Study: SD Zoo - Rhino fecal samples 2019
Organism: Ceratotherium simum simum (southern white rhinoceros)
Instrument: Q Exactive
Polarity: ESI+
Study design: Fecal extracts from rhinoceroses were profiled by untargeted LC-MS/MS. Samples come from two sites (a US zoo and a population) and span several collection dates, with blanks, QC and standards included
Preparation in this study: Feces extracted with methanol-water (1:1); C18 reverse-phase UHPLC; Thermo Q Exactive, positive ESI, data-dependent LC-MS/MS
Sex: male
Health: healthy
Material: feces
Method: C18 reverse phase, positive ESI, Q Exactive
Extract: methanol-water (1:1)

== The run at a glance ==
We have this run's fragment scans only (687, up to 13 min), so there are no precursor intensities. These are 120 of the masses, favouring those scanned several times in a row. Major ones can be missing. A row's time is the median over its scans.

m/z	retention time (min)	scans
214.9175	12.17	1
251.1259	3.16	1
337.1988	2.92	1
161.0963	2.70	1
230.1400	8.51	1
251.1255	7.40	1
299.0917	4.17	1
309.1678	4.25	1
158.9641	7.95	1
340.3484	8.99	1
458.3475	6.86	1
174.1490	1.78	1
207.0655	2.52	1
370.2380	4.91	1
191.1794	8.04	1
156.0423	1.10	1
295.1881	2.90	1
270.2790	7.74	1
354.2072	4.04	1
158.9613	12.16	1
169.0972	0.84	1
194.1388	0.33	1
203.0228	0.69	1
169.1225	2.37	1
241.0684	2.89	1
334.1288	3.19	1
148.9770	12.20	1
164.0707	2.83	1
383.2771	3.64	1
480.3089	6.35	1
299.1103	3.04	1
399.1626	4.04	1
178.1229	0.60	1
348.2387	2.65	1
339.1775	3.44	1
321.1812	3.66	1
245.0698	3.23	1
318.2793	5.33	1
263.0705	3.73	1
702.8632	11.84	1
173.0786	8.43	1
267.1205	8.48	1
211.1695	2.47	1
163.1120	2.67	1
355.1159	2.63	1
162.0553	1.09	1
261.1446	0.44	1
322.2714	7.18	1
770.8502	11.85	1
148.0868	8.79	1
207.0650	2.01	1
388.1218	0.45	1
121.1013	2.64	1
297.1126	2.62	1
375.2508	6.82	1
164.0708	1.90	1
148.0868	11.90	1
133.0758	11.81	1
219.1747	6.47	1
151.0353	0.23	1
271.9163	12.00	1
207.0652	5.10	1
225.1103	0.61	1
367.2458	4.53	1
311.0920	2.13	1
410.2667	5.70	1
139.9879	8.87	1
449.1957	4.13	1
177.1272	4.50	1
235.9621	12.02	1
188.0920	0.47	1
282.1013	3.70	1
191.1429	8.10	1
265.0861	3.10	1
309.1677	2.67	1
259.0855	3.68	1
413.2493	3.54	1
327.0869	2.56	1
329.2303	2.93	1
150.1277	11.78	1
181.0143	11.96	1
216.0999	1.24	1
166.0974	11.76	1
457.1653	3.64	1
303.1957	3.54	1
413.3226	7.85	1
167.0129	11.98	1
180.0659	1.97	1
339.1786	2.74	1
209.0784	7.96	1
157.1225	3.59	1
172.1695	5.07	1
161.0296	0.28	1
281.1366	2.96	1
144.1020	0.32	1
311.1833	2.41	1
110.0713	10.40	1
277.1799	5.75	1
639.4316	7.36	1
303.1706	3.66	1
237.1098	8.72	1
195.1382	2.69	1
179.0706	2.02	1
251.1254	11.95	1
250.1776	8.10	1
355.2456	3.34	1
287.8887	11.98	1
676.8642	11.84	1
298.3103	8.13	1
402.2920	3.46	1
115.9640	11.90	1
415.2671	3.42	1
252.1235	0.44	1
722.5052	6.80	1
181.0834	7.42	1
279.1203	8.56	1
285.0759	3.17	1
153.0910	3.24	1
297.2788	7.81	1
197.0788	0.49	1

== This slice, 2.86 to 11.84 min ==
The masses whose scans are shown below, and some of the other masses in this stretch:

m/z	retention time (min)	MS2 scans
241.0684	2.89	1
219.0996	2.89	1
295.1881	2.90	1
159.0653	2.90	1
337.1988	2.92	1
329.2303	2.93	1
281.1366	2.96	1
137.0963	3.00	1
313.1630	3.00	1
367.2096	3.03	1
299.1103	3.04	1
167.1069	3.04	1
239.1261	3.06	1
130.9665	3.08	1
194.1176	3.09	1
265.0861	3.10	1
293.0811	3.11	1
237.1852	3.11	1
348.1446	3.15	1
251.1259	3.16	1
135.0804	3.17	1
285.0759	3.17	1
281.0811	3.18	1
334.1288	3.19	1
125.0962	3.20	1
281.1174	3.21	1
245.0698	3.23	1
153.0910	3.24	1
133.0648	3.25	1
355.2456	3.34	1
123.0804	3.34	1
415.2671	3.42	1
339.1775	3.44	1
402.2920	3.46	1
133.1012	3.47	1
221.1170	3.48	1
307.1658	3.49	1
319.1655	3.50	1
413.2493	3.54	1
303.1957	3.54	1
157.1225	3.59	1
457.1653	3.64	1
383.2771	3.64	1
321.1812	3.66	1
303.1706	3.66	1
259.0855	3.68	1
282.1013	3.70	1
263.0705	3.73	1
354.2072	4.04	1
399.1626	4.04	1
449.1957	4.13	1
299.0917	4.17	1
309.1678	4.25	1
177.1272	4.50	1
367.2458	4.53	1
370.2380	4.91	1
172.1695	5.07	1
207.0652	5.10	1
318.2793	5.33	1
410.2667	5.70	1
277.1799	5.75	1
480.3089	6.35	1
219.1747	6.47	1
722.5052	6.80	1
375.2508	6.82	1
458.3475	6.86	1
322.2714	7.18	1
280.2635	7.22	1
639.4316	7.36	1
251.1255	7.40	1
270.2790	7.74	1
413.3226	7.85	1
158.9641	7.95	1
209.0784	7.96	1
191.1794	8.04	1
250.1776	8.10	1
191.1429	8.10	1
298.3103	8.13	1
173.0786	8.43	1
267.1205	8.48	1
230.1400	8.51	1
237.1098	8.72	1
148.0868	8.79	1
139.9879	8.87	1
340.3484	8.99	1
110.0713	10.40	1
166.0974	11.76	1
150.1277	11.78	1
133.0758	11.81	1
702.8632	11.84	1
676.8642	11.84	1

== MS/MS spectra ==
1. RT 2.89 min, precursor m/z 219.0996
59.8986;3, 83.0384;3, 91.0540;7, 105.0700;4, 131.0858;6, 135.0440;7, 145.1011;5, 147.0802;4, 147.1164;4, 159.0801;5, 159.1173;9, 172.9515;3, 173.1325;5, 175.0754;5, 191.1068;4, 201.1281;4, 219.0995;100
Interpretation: Composition C11H16NaO3+; not identified further. This ion alone may not settle the call. (p = 0.94).
Peak assignments:
  91.0540: C7H7+ (C4H9NaO3 lost)
  105.0700: C8H9+ (C3H7NaO3 lost)
  131.0858: C10H11+
  135.0440: C8H7O2+
  145.1011: C11H13+
  147.0802: C10H11O+
  159.0801: C11H11O+
  219.0995: C11H16NaO3+ precursor

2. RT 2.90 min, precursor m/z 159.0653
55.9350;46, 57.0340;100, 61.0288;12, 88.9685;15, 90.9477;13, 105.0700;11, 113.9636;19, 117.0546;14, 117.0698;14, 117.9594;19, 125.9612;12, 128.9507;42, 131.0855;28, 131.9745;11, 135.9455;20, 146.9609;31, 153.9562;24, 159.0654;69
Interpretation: Best ion formula, uncertain: C7H11O4+. May be an in-source fragment.

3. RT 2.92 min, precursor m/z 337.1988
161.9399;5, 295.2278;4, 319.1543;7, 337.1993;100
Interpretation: Best ion formula, uncertain: C17H30NaO5+. This ion alone may not settle the call.

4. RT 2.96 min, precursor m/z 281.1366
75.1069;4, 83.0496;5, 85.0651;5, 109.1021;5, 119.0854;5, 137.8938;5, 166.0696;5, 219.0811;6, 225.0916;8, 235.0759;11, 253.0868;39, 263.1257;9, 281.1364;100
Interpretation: Best ion formula, uncertain: C13H22NaO5+. This ion alone may not settle the call.

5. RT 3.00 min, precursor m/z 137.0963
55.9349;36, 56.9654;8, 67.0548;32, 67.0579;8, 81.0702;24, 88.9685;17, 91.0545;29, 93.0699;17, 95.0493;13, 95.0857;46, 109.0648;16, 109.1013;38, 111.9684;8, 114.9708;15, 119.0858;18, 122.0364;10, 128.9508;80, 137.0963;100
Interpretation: Composition C9H13O+; not identified further. (p = 1.00).
Peak assignments:
  67.0548: C5H7+ (C4H6O lost)
  81.0702: C6H9+ (C3H4O lost)
  91.0545: C7H7+ (C2H6O lost)
  93.0699: C7H9+ (C2H4O lost)
  95.0493: C6H7O+ (C3H6 lost)
  95.0857: C7H11+ (C2H2O lost)
  109.0648: C7H9O+ (C2H4 lost)
  109.1013: C8H13+ (CO lost)
  119.0858: C9H11+ (H2O lost)
  137.0963: C9H13O+ precursor

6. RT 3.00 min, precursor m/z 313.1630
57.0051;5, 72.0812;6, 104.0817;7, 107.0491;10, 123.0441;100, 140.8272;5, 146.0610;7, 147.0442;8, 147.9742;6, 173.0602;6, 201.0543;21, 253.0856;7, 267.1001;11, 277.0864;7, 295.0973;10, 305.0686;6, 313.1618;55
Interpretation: Fragments with one fitting formula: 123.0441 C7H7O2+, 107.0491 C7H7O+, 104.0817 C3H10N3O+, 72.0812 C4H10N+.

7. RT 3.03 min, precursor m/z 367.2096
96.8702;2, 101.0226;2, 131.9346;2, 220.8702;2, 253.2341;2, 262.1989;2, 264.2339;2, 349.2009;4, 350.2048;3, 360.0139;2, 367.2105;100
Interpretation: Best ion formula, uncertain: C18H32NaO6+.

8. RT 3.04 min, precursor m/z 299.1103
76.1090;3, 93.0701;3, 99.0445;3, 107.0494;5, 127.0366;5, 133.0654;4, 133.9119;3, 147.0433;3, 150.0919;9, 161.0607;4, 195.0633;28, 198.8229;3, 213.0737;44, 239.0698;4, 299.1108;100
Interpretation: Tentatively 3R-[3R-(3R-Hydroxybutyryloxy)-butyryloxy)buteric acid, CC(O)CC(=O)OC(C)CC(=O)OC(C)CC(=O)O (C12H20O7, [M+Na]+). (p = 0.68).
Peak assignments:
  93.0701: C7H9+
  99.0445: C5H7O2+
  107.0494: C7H7O+
  127.0366: C4H8NaO3+ (C8H12O4 lost)
  133.0654: C9H9O+
  147.0433: C9H7O2+
  161.0607: C10H9O2+
  195.0633: C8H12NaO4+ (C4H8O3 lost)
  213.0737: C8H14NaO5+ (C4H6O2 lost)
  299.1108: C12H20NaO7+ precursor
Possible structures for C12H20O7 [M+Na]+ (probability):
  68% 3R-[3R-(3R-Hydroxybutyryloxy)-butyryloxy)buteric acid, CC(O)CC(=O)OC(C)CC(=O)OC(C)CC(=O)O
  32% none of these

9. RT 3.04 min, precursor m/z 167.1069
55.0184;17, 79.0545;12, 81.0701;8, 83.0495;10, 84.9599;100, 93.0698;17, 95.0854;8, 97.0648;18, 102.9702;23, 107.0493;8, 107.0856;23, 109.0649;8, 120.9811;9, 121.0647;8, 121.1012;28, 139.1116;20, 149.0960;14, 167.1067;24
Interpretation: Composition C10H15O2+; not identified further. (p = 0.97).
Peak assignments:
  55.0184: C3H3O+ (C7H12O lost)
  79.0545: C6H7+ (C4H8O2 lost)
  81.0701: C6H9+ (C4H6O2 lost)
  83.0495: C5H7O+ (C5H8O lost)
  93.0698: C7H9+ (C3H6O2 lost)
  95.0854: C7H11+ (C3H4O2 lost)
  97.0648: C6H9O+ (C4H6O lost)
  107.0493: C7H7O+ (C3H8O lost)
  107.0856: C8H11+ (C2H4O2 lost)
  109.0649: C7H9O+ (C3H6O lost)
  121.0647: C8H9O+ (C2H6O lost)
  121.1012: C9H13+ (CH2O2 lost)
  139.1116: C9H15O+ (CO lost)
  149.0960: C10H13O+ (H2O lost)
  167.1067: C10H15O2+ precursor
Possible structures for C10H14O2 [M+H]+ (probability):
  38% Camphorquinone, CC12CCC(C(=O)C1=O)C2(C)C
  62% none of these

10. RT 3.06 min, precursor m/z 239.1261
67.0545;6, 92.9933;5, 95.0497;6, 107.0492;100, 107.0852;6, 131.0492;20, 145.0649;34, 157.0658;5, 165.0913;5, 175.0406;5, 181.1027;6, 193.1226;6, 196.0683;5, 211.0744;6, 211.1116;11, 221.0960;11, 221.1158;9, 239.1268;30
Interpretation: Best ion formula, uncertain: C11H20NaO4+. This scan alone may not settle the call. (p = 0.65).
Peak assignments:
  67.0545: C5H7+ (C6H13NaO4 lost)
  95.0497: C6H7O+
  107.0492: C7H7O+
  107.0852: C8H11+
  165.0913: C10H13O2+
  221.1158: C11H18NaO3+ (H2O lost)
  239.1268: C11H20NaO4+ precursor

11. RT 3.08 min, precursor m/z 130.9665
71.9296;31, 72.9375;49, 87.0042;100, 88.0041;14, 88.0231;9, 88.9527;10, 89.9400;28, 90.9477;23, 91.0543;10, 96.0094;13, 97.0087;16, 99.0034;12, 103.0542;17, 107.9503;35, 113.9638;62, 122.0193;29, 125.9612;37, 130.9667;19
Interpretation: Probably not a sample metabolite as such: iron adduct ion, FeC2H5NO2+. (p = 0.97)

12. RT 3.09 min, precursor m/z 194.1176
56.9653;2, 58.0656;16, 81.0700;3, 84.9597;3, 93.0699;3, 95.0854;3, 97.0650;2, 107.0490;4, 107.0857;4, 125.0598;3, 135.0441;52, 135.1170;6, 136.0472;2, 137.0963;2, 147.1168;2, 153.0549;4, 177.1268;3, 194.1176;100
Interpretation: Composition C11H16NO2+; not identified further. (p = 1.00).
Peak assignments:
  58.0656: C3H8N+ (C8H8O2 lost)
  81.0700: C6H9+ (C5H7NO2 lost)
  93.0699: C7H9+ (C4H7NO2 lost)
  95.0854: C7H11+ (C4H5NO2 lost)
  107.0490: C7H7O+ (C4H9NO lost)
  107.0857: C8H11+ (C3H5NO2 lost)
  125.0598: C7H9O2+ (C4H7N lost)
  135.0441: C8H7O2+ (C3H9N lost)
  135.1170: C10H15+ (CHNO2 lost)
  137.0963: C9H13O+ (C2H3NO lost)
  194.1176: C11H16NO2+ precursor

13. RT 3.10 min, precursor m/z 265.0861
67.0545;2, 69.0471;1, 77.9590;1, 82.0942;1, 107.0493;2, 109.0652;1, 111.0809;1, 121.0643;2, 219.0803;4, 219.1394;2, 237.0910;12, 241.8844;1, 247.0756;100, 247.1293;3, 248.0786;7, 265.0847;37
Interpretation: Composition C17H13O3+; not identified further. (p = 1.00).
Peak assignments:
  237.0910: C16H13O2+ (CO lost)
  247.0756: C17H11O2+ (H2O lost)
  265.0847: C17H13O3+ precursor

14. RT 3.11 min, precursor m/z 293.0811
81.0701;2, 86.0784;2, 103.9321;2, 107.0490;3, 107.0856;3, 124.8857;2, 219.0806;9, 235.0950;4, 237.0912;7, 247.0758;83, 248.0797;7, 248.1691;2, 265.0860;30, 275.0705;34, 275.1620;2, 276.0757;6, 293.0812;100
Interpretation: Composition C18H13O4+; not identified further. (p = 1.00).
Peak assignments:
  219.0806: C16H11O+ (C2H2O3 lost)
  237.0912: C16H13O2+ (C2O2 lost)
  247.0758: C17H11O2+ (CH2O2 lost)
  265.0860: C17H13O3+ (CO lost)
  275.0705: C18H11O3+ (H2O lost)
  293.0812: C18H13O4+ precursor

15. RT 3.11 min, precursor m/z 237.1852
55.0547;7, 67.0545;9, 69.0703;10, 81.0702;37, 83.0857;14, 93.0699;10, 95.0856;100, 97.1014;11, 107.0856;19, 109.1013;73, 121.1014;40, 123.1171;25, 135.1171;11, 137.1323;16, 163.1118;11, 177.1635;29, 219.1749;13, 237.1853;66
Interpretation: C15H25O2+; most likely C15H24O2 as [M+H]+. No structure assigned. (p = 0.86).
Peak assignments:
  55.0547: C4H7+ (C11H18O2 lost)
  67.0545: C5H7+ (C10H18O2 lost)
  69.0703: C5H9+ (C10H16O2 lost)
  81.0702: C6H9+ (C9H16O2 lost)
  83.0857: C6H11+ (C9H14O2 lost)
  93.0699: C7H9+ (C8H16O2 lost)
  95.0856: C7H11+ (C8H14O2 lost)
  97.1014: C7H13+ (C8H12O2 lost)
  107.0856: C8H11+ (C7H14O2 lost)
  109.1013: C8H13+ (C7H12O2 lost)
  121.1014: C9H13+ (C6H12O2 lost)
  123.1171: C9H15+ (C6H10O2 lost)
  135.1171: C10H15+ (C5H10O2 lost)
  137.1323: C10H17+ (C5H8O2 lost)
  163.1118: C11H15O+ (C4H10O lost)
  177.1635: C13H21+ (C2H4O2 lost)
  219.1749: C15H23O+ (H2O lost)
  237.1853: C15H25O2+ precursor

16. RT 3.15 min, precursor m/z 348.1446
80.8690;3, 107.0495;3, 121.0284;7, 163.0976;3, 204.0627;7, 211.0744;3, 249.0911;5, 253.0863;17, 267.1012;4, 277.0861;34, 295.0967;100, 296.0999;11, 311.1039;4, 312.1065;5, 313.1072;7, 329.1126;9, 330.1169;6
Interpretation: Composition C18H22NO6+; not identified further. (p = 0.91).
Peak assignments:
  121.0284: C7H5O2+
  249.0911: C17H13O2+
  253.0863: C16H13O3+
  267.1012: C17H15O3+
  277.0861: C18H13O3+
  295.0967: C18H15O4+ (2 H2O + NH3 lost)
  313.1072: C18H17O5+ (H2O + NH3 lost)

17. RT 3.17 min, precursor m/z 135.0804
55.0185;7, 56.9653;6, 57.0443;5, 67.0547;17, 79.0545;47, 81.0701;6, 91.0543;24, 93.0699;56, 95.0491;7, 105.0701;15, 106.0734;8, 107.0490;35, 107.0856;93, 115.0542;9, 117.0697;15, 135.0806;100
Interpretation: Composition C9H11O+; not identified further. (p = 1.00).
Peak assignments:
  55.0185: C3H3O+ (C6H8 lost)
  67.0547: C5H7+ (C4H4O lost)
  79.0545: C6H7+ (C3H4O lost)
  81.0701: C6H9+ (C3H2O lost)
  91.0543: C7H7+ (C2H4O lost)
  93.0699: C7H9+ (C2H2O lost)
  95.0491: C6H7O+ (C3H4 lost)
  105.0701: C8H9+ (CH2O lost)
  107.0490: C7H7O+ (C2H4 lost)
  107.0856: C8H11+ (CO lost)
  117.0697: C9H9+ (H2O lost)
  135.0806: C9H11O+ precursor

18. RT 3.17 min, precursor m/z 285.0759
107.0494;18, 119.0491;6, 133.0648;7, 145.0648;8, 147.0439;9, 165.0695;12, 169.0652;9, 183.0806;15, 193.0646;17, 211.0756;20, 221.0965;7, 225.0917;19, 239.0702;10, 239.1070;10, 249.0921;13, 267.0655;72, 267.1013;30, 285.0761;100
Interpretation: Composition C16H13O5+; not identified further. (p = 1.00).
Peak assignments:
  107.0494: C7H7O+ (C9H6O4 lost)
  119.0491: C8H7O+ (C8H6O4 lost)
  133.0648: C9H9O+ (C7H4O4 lost)
  145.0648: C10H9O+ (C6H4O4 lost)
  147.0439: C9H7O2+ (C7H6O3 lost)
  165.0695: C13H9+ (C3H4O5 lost)
  169.0652: C12H9O+ (C4H4O4 lost)
  183.0806: C13H11O+ (C3H2O4 lost)
  193.0646: C14H9O+ (C2H4O4 lost)
  211.0756: C14H11O2+ (C2H2O3 lost)
  239.0702: C15H11O3+ (CH2O2 lost)
  267.0655: C16H11O4+ (H2O lost)
  285.0761: C16H13O5+ precursor
Possible structures for C16H12O5 [M+H]+ (probability):
  15% brazilein, O=C1C=C2CC3(O)COc4cc(O)ccc4C3=C2C=C1O
  85% none of these

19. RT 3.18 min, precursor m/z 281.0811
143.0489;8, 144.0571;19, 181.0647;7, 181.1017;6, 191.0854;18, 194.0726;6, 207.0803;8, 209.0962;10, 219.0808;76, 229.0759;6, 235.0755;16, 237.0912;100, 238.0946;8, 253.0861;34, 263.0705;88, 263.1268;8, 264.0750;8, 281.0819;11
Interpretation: Composition C17H13O4+; not identified further. (p = 1.00). Likely class: Naphthalenes.
Peak assignments:
  143.0489: C10H7O+ (C7H6O3 lost)
  144.0571: C10H8O+•
  181.0647: C13H9O+ (C4H4O3 lost)
  181.1017: C14H13+ (C3O4 lost)
  191.0854: C15H11+ (C2H2O4 lost)
  207.0803: C15H11O+ (C2H2O3 lost)
  209.0962: C15H13O+ (C2O3 lost)
  219.0808: C16H11O+ (CH2O3 lost)
  235.0755: C16H11O2+ (CH2O2 lost)
  237.0912: C16H13O2+ (CO2 lost)
  253.0861: C16H13O3+ (CO lost)
  263.0705: C17H11O3+ (H2O lost)
  281.0819: C17H13O4+ precursor

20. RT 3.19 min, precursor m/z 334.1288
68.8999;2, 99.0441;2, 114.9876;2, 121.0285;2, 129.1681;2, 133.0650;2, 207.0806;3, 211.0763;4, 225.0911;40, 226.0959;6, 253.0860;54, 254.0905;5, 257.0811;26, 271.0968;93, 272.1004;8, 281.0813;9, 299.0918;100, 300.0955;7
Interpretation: Composition C17H20NO6+; not identified further. (p = 1.00).
Peak assignments:
  225.0911: C15H13O2+ (C2H7NO4 lost)
  253.0860: C16H13O3+
  257.0811: C15H13O4+ (C2H7NO2 lost)
  271.0968: C16H15O4+ (CH5NO2 lost)
  281.0813: C17H13O4+ (2 H2O + NH3 lost)
  299.0918: C17H15O5+ (H2O + NH3 lost)

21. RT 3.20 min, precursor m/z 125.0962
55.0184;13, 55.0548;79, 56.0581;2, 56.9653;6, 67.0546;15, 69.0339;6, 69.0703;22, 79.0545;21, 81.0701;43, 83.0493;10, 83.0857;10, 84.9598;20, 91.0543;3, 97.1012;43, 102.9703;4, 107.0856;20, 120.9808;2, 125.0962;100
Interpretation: Composition C8H13O+; not identified further. (p = 1.00).
Peak assignments:
  55.0184: C3H3O+ (C5H10 lost)
  55.0548: C4H7+ (C4H6O lost)
  67.0546: C5H7+ (C3H6O lost)
  69.0339: C4H5O+ (C4H8 lost)
  69.0703: C5H9+ (C3H4O lost)
  79.0545: C6H7+ (C2H6O lost)
  81.0701: C6H9+ (C2H4O lost)
  83.0493: C5H7O+ (C3H6 lost)
  83.0857: C6H11+ (C2H2O lost)
  97.1012: C7H13+ (CO lost)
  107.0856: C8H11+ (H2O lost)
  125.0962: C8H13O+ precursor

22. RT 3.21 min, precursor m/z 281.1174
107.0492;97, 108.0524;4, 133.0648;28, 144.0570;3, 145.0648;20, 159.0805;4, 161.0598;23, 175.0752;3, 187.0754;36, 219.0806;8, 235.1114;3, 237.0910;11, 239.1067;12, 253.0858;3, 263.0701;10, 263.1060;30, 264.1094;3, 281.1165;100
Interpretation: Composition C18H17O3+; not identified further. (p = 1.00).
Peak assignments:
  107.0492: C7H7O+ (C11H10O2 lost)
  133.0648: C9H9O+ (C9H8O2 lost)
  145.0648: C10H9O+ (C8H8O2 lost)
  159.0805: C11H11O+ (C7H6O2 lost)
  161.0598: C10H9O2+ (C8H8O lost)
  187.0754: C12H11O2+ (C6H6O lost)
  219.0806: C16H11O+ (C2H6O2 lost)
  237.0910: C16H13O2+ (C2H4O lost)
  239.1067: C16H15O2+ (C2H2O lost)
  263.1060: C18H15O2+ (H2O lost)
  281.1165: C18H17O3+ precursor

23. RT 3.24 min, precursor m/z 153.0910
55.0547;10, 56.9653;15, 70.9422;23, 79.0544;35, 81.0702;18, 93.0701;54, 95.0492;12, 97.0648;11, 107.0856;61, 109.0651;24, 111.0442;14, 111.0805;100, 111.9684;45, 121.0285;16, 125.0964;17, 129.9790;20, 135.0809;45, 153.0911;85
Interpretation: Composition C9H13O2+; not identified further. (p = 1.00).
Peak assignments:
  55.0547: C4H7+ (C5H6O2 lost)
  79.0544: C6H7+ (C3H6O2 lost)
  81.0702: C6H9+ (C3H4O2 lost)
  93.0701: C7H9+ (C2H4O2 lost)
  95.0492: C6H7O+ (C3H6O lost)
  97.0648: C6H9O+ (C3H4O lost)
  107.0856: C8H11+ (CH2O2 lost)
  109.0651: C7H9O+ (C2H4O lost)
  111.0442: C6H7O2+ (C3H6 lost)
  111.0805: C7H11O+ (C2H2O lost)
  125.0964: C8H13O+ (CO lost)
  135.0809: C9H11O+ (H2O lost)
  153.0911: C9H13O2+ precursor

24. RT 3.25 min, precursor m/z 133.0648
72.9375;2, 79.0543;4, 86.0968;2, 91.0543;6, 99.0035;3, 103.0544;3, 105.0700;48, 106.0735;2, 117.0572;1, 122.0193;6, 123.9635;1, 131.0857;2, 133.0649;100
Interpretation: Composition C9H9O+; not identified further. (p = 1.00).
Peak assignments:
  79.0543: C6H7+ (C3H2O lost)
  91.0543: C7H7+ (C2H2O lost)
  103.0544: C8H7+ (CH2O lost)
  105.0700: C8H9+ (CO lost)
  133.0649: C9H9O+ precursor

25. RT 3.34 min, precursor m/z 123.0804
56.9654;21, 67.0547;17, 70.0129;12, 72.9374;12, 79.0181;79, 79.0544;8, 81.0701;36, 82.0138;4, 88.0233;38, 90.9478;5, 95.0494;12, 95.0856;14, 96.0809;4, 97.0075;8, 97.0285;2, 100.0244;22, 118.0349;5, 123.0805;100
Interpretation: C8H11O+; most likely C8H10O as [M+H]+. No structure assigned. (p = 0.95).
Peak assignments:
  67.0547: C5H7+ (C3H4O lost)
  79.0181: C5H3O+ (C3H8 lost)
  79.0544: C6H7+ (C2H4O lost)
  81.0701: C6H9+ (C2H2O lost)
  95.0494: C6H7O+ (C2H4 lost)
  95.0856: C7H11+ (CO lost)
  123.0805: C8H11O+ precursor

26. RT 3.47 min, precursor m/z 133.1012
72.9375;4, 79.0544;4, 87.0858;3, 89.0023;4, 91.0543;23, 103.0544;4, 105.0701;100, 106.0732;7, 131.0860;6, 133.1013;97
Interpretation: Composition C10H13+; not identified further. (p = 1.00).
Peak assignments:
  91.0543: C7H7+ (C3H6 lost)
  105.0701: C8H9+ (C2H4 lost)
  133.1013: C10H13+ precursor

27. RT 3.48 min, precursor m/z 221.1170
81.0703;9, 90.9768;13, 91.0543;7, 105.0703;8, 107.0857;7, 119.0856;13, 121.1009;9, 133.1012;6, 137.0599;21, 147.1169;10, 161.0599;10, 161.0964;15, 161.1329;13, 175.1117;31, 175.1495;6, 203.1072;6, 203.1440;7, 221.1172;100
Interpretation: Composition C13H17O3+; not identified further. (p = 1.00).
Peak assignments:
  81.0703: C6H9+ (C7H8O3 lost)
  91.0543: C7H7+ (C6H10O3 lost)
  105.0703: C8H9+ (C5H8O3 lost)
  107.0857: C8H11+ (C5H6O3 lost)
  119.0856: C9H11+ (C4H6O3 lost)
  121.1009: C9H13+ (C4H4O3 lost)
  133.1012: C10H13+ (C3H4O3 lost)
  137.0599: C8H9O2+ (C5H8O lost)
  147.1169: C11H15+ (C2H2O3 lost)
  161.0599: C10H9O2+ (C3H8O lost)
  161.0964: C11H13O+ (C2H4O2 lost)
  175.1117: C12H15O+ (CH2O2 lost)
  203.1072: C13H15O2+ (H2O lost)
  221.1172: C13H17O3+ precursor

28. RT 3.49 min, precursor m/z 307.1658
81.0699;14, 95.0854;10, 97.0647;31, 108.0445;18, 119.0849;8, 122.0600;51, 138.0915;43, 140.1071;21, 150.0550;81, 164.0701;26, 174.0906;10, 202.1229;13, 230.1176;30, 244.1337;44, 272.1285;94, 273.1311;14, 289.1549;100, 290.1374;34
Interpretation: Composition C16H23N2O4+; not identified further. (p = 0.98).
Peak assignments:
  81.0699: C6H9+
  95.0854: C7H11+
  97.0647: C6H9O+
  108.0445: C6H6NO+ (C10H17NO3 lost)
  119.0849: C9H11+ (C7H12N2O4 lost)
  122.0600: C7H8NO+ (C9H15NO3 lost)
  138.0915: C8H12NO+ (C8H11NO3 lost)
  140.1071: C8H14NO+ (C8H9NO3 lost)
  150.0550: C8H8NO2+ (C8H15NO2 lost)
  164.0701: C9H10NO2+ (C7H13NO2 lost)
  174.0906: C11H12NO+ (C5H11NO3 lost)
  202.1229: C13H16NO+ (C3H7NO3 lost)
  230.1176: C14H16NO2+ (C2H7NO2 lost)
  244.1337: C15H18NO2+ (CH5NO2 lost)
  272.1285: C16H18NO3+ (H2O + NH3 lost)
  289.1549: C16H21N2O3+ (H2O lost)

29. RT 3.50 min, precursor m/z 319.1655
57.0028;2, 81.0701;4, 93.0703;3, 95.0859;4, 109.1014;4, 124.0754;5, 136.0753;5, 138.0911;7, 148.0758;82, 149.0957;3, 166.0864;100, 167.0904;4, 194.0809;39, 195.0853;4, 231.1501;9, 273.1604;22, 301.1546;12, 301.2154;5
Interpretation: C17H23N2O4+; most likely C17H22N2O4 as [M+H]+. No structure assigned. (p = 0.94).
Peak assignments:
  124.0754: C7H10NO+ (C10H13NO3 lost)
  136.0753: C8H10NO+ (C9H13NO3 lost)
  138.0911: C8H12NO+ (C9H11NO3 lost)
  148.0758: C9H10NO+ (C8H13NO3 lost)
  166.0864: C9H12NO2+ (C8H11NO2 lost)
  194.0809: C10H12NO3+ (C7H11NO lost)
  231.1501: C14H19N2O+ (C3H4O3 lost)
  273.1604: C16H21N2O2+ (CH2O2 lost)
  301.1546: C17H21N2O3+ (H2O lost)

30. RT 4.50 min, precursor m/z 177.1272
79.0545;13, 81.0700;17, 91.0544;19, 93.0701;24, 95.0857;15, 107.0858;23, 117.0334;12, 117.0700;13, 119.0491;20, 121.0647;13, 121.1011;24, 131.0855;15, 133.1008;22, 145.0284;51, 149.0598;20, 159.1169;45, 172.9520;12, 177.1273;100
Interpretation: Composition C12H17O+; not identified further. (p = 1.00).
Peak assignments:
  79.0545: C6H7+ (C6H10O lost)
  81.0700: C6H9+ (C6H8O lost)
  91.0544: C7H7+ (C5H10O lost)
  93.0701: C7H9+ (C5H8O lost)
  95.0857: C7H11+ (C5H6O lost)
  107.0858: C8H11+ (C4H6O lost)
  117.0700: C9H9+ (C3H8O lost)
  119.0491: C8H7O+ (C4H10 lost)
  121.0647: C8H9O+ (C4H8 lost)
  121.1011: C9H13+ (C3H4O lost)
  131.0855: C10H11+ (C2H6O lost)
  133.1008: C10H13+ (C2H4O lost)
  159.1169: C12H15+ (H2O lost)
  177.1273: C12H17O+ precursor

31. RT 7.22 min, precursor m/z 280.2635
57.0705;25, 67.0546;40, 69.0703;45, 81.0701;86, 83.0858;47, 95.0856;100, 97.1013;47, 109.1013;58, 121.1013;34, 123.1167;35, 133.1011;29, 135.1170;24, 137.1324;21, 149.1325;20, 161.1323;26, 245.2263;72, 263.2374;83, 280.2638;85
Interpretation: A weak lead: FA 18:2 amide, C18H33NO, [M+H]+. (p = 0.66).
Peak assignments:
  57.0705: C4H9+
  67.0546: C5H7+
  69.0703: C5H9+
  81.0701: C6H9+ (C12H25NO lost)
  83.0858: C6H11+ (C12H23NO lost)
  95.0856: C7H11+ (C11H23NO lost)
  97.1013: C7H13+ (C11H21NO lost)
  109.1013: C8H13+ (C10H21NO lost)
  121.1013: C9H13+ (C9H21NO lost)
  123.1167: C9H15+ (C9H19NO lost)
  133.1011: C10H13+
  135.1170: C10H15+ (C8H19NO lost)
  137.1324: C10H17+ (C8H17NO lost)
  149.1325: C11H17+ (C7H17NO lost)
  245.2263: C18H29+ (H2O + NH3 lost)
  263.2374: C18H31O+ (NH3 lost)
  280.2638: C18H34NO+ precursor

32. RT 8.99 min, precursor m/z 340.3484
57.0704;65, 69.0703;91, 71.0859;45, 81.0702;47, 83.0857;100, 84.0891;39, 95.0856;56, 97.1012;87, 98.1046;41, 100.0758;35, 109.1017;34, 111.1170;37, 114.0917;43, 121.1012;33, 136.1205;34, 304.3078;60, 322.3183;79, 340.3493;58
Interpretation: Fragments with one fitting formula: 121.1012 C9H13+, 114.0917 C6H12NO+, 111.1170 C8H15+, 109.1017 C8H13+, 100.0758 C5H10NO+, 97.1012 C7H13+, 95.0856 C7H11+, 83.0857 C6H11+, 81.0702 C6H9+, 71.0859 C5H11+, 69.0703 C5H9+, 57.0704 C4H9+.

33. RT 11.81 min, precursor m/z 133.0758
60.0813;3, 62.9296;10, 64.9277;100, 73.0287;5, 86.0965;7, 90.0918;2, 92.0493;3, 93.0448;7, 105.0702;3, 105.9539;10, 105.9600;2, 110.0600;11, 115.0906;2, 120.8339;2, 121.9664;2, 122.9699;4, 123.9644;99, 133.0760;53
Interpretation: Fragments with one fitting formula: 93.0448 C5H5N2+.

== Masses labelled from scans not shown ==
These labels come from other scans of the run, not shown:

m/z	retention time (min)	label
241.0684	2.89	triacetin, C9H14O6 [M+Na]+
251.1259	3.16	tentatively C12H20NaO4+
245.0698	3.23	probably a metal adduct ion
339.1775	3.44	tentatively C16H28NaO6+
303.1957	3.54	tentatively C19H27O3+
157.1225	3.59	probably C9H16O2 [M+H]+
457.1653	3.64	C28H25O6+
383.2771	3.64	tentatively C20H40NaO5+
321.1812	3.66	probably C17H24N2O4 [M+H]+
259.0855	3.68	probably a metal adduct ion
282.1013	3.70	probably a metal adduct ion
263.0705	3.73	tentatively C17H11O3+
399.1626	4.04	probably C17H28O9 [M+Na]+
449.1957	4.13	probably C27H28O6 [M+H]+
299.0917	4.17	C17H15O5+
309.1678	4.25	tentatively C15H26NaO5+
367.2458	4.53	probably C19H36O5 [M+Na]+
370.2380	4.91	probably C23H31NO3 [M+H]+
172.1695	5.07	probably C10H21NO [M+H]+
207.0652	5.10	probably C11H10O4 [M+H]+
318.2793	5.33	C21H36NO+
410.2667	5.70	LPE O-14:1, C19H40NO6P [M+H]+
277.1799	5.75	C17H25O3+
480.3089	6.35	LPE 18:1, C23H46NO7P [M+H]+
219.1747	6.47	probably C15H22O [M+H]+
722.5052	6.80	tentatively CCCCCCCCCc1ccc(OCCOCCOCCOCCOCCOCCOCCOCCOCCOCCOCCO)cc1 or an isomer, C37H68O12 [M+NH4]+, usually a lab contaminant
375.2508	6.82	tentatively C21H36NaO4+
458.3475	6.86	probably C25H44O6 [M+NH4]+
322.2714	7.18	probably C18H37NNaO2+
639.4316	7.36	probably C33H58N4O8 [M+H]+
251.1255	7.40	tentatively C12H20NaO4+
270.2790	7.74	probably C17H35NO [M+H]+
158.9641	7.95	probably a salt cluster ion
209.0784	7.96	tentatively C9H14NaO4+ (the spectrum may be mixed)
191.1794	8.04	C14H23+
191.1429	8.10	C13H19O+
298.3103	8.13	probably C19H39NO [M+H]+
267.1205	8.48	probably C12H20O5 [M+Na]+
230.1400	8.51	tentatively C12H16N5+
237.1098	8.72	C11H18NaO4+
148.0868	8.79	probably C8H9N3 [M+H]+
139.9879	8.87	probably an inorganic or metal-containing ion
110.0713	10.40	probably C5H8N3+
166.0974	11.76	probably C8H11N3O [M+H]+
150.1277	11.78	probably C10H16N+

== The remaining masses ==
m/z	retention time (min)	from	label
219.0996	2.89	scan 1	probably C11H16NaO3+
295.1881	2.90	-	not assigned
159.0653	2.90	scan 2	tentatively C7H11O4+
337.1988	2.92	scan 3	tentatively C17H30NaO5+
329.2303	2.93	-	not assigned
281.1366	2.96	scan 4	tentatively C13H22NaO5+
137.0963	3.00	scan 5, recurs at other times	C9H13O+ (perhaps background, or a peak's tail)
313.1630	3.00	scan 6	not assigned
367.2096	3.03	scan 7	tentatively C18H32NaO6+
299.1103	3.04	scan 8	tentatively 3R-[3R-(3R-Hydroxybutyryloxy)-butyryloxy)buteric acid, C12H20O7 [M+Na]+
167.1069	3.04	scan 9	C10H15O2+
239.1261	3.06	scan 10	tentatively C11H20NaO4+
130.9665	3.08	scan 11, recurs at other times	probably an iron adduct ion (perhaps background, or a peak's tail)
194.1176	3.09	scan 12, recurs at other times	C11H16NO2+ (perhaps background, or a peak's tail)
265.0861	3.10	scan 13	C17H13O3+
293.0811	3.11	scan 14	C18H13O4+
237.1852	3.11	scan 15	probably C15H24O2 [M+H]+
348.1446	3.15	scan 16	C18H22NO6+
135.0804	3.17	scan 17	C9H11O+
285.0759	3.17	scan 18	C16H13O5+
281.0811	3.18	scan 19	C17H13O4+
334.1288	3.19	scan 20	C17H20NO6+
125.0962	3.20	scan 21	C8H13O+
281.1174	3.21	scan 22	C18H17O3+
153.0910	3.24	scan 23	C9H13O2+
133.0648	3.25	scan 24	C9H9O+
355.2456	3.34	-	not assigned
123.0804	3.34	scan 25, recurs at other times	probably C8H10O [M+H]+ (perhaps background, or a peak's tail)
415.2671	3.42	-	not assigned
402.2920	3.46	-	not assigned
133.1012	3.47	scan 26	C10H13+
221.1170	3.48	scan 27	C13H17O3+
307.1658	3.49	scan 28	C16H23N2O4+
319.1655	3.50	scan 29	probably C17H22N2O4 [M+H]+
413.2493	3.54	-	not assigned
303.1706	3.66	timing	probably [M+H-H2O]+ of the molecule that gives 321.1812 (C17H24N2O4)
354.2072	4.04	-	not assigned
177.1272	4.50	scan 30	C12H17O+
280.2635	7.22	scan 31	tentatively FA 18:2 amide, C18H33NO [M+H]+
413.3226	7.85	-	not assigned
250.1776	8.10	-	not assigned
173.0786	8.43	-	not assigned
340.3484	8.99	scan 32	not assigned
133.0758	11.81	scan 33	not assigned
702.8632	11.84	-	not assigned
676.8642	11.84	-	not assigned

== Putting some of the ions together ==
- At 3.66 min, 2 masses probably come from one molecule, C17H24N2O4: 321.1812 [M+H]+ and 303.1706 [M+H-H2O]+.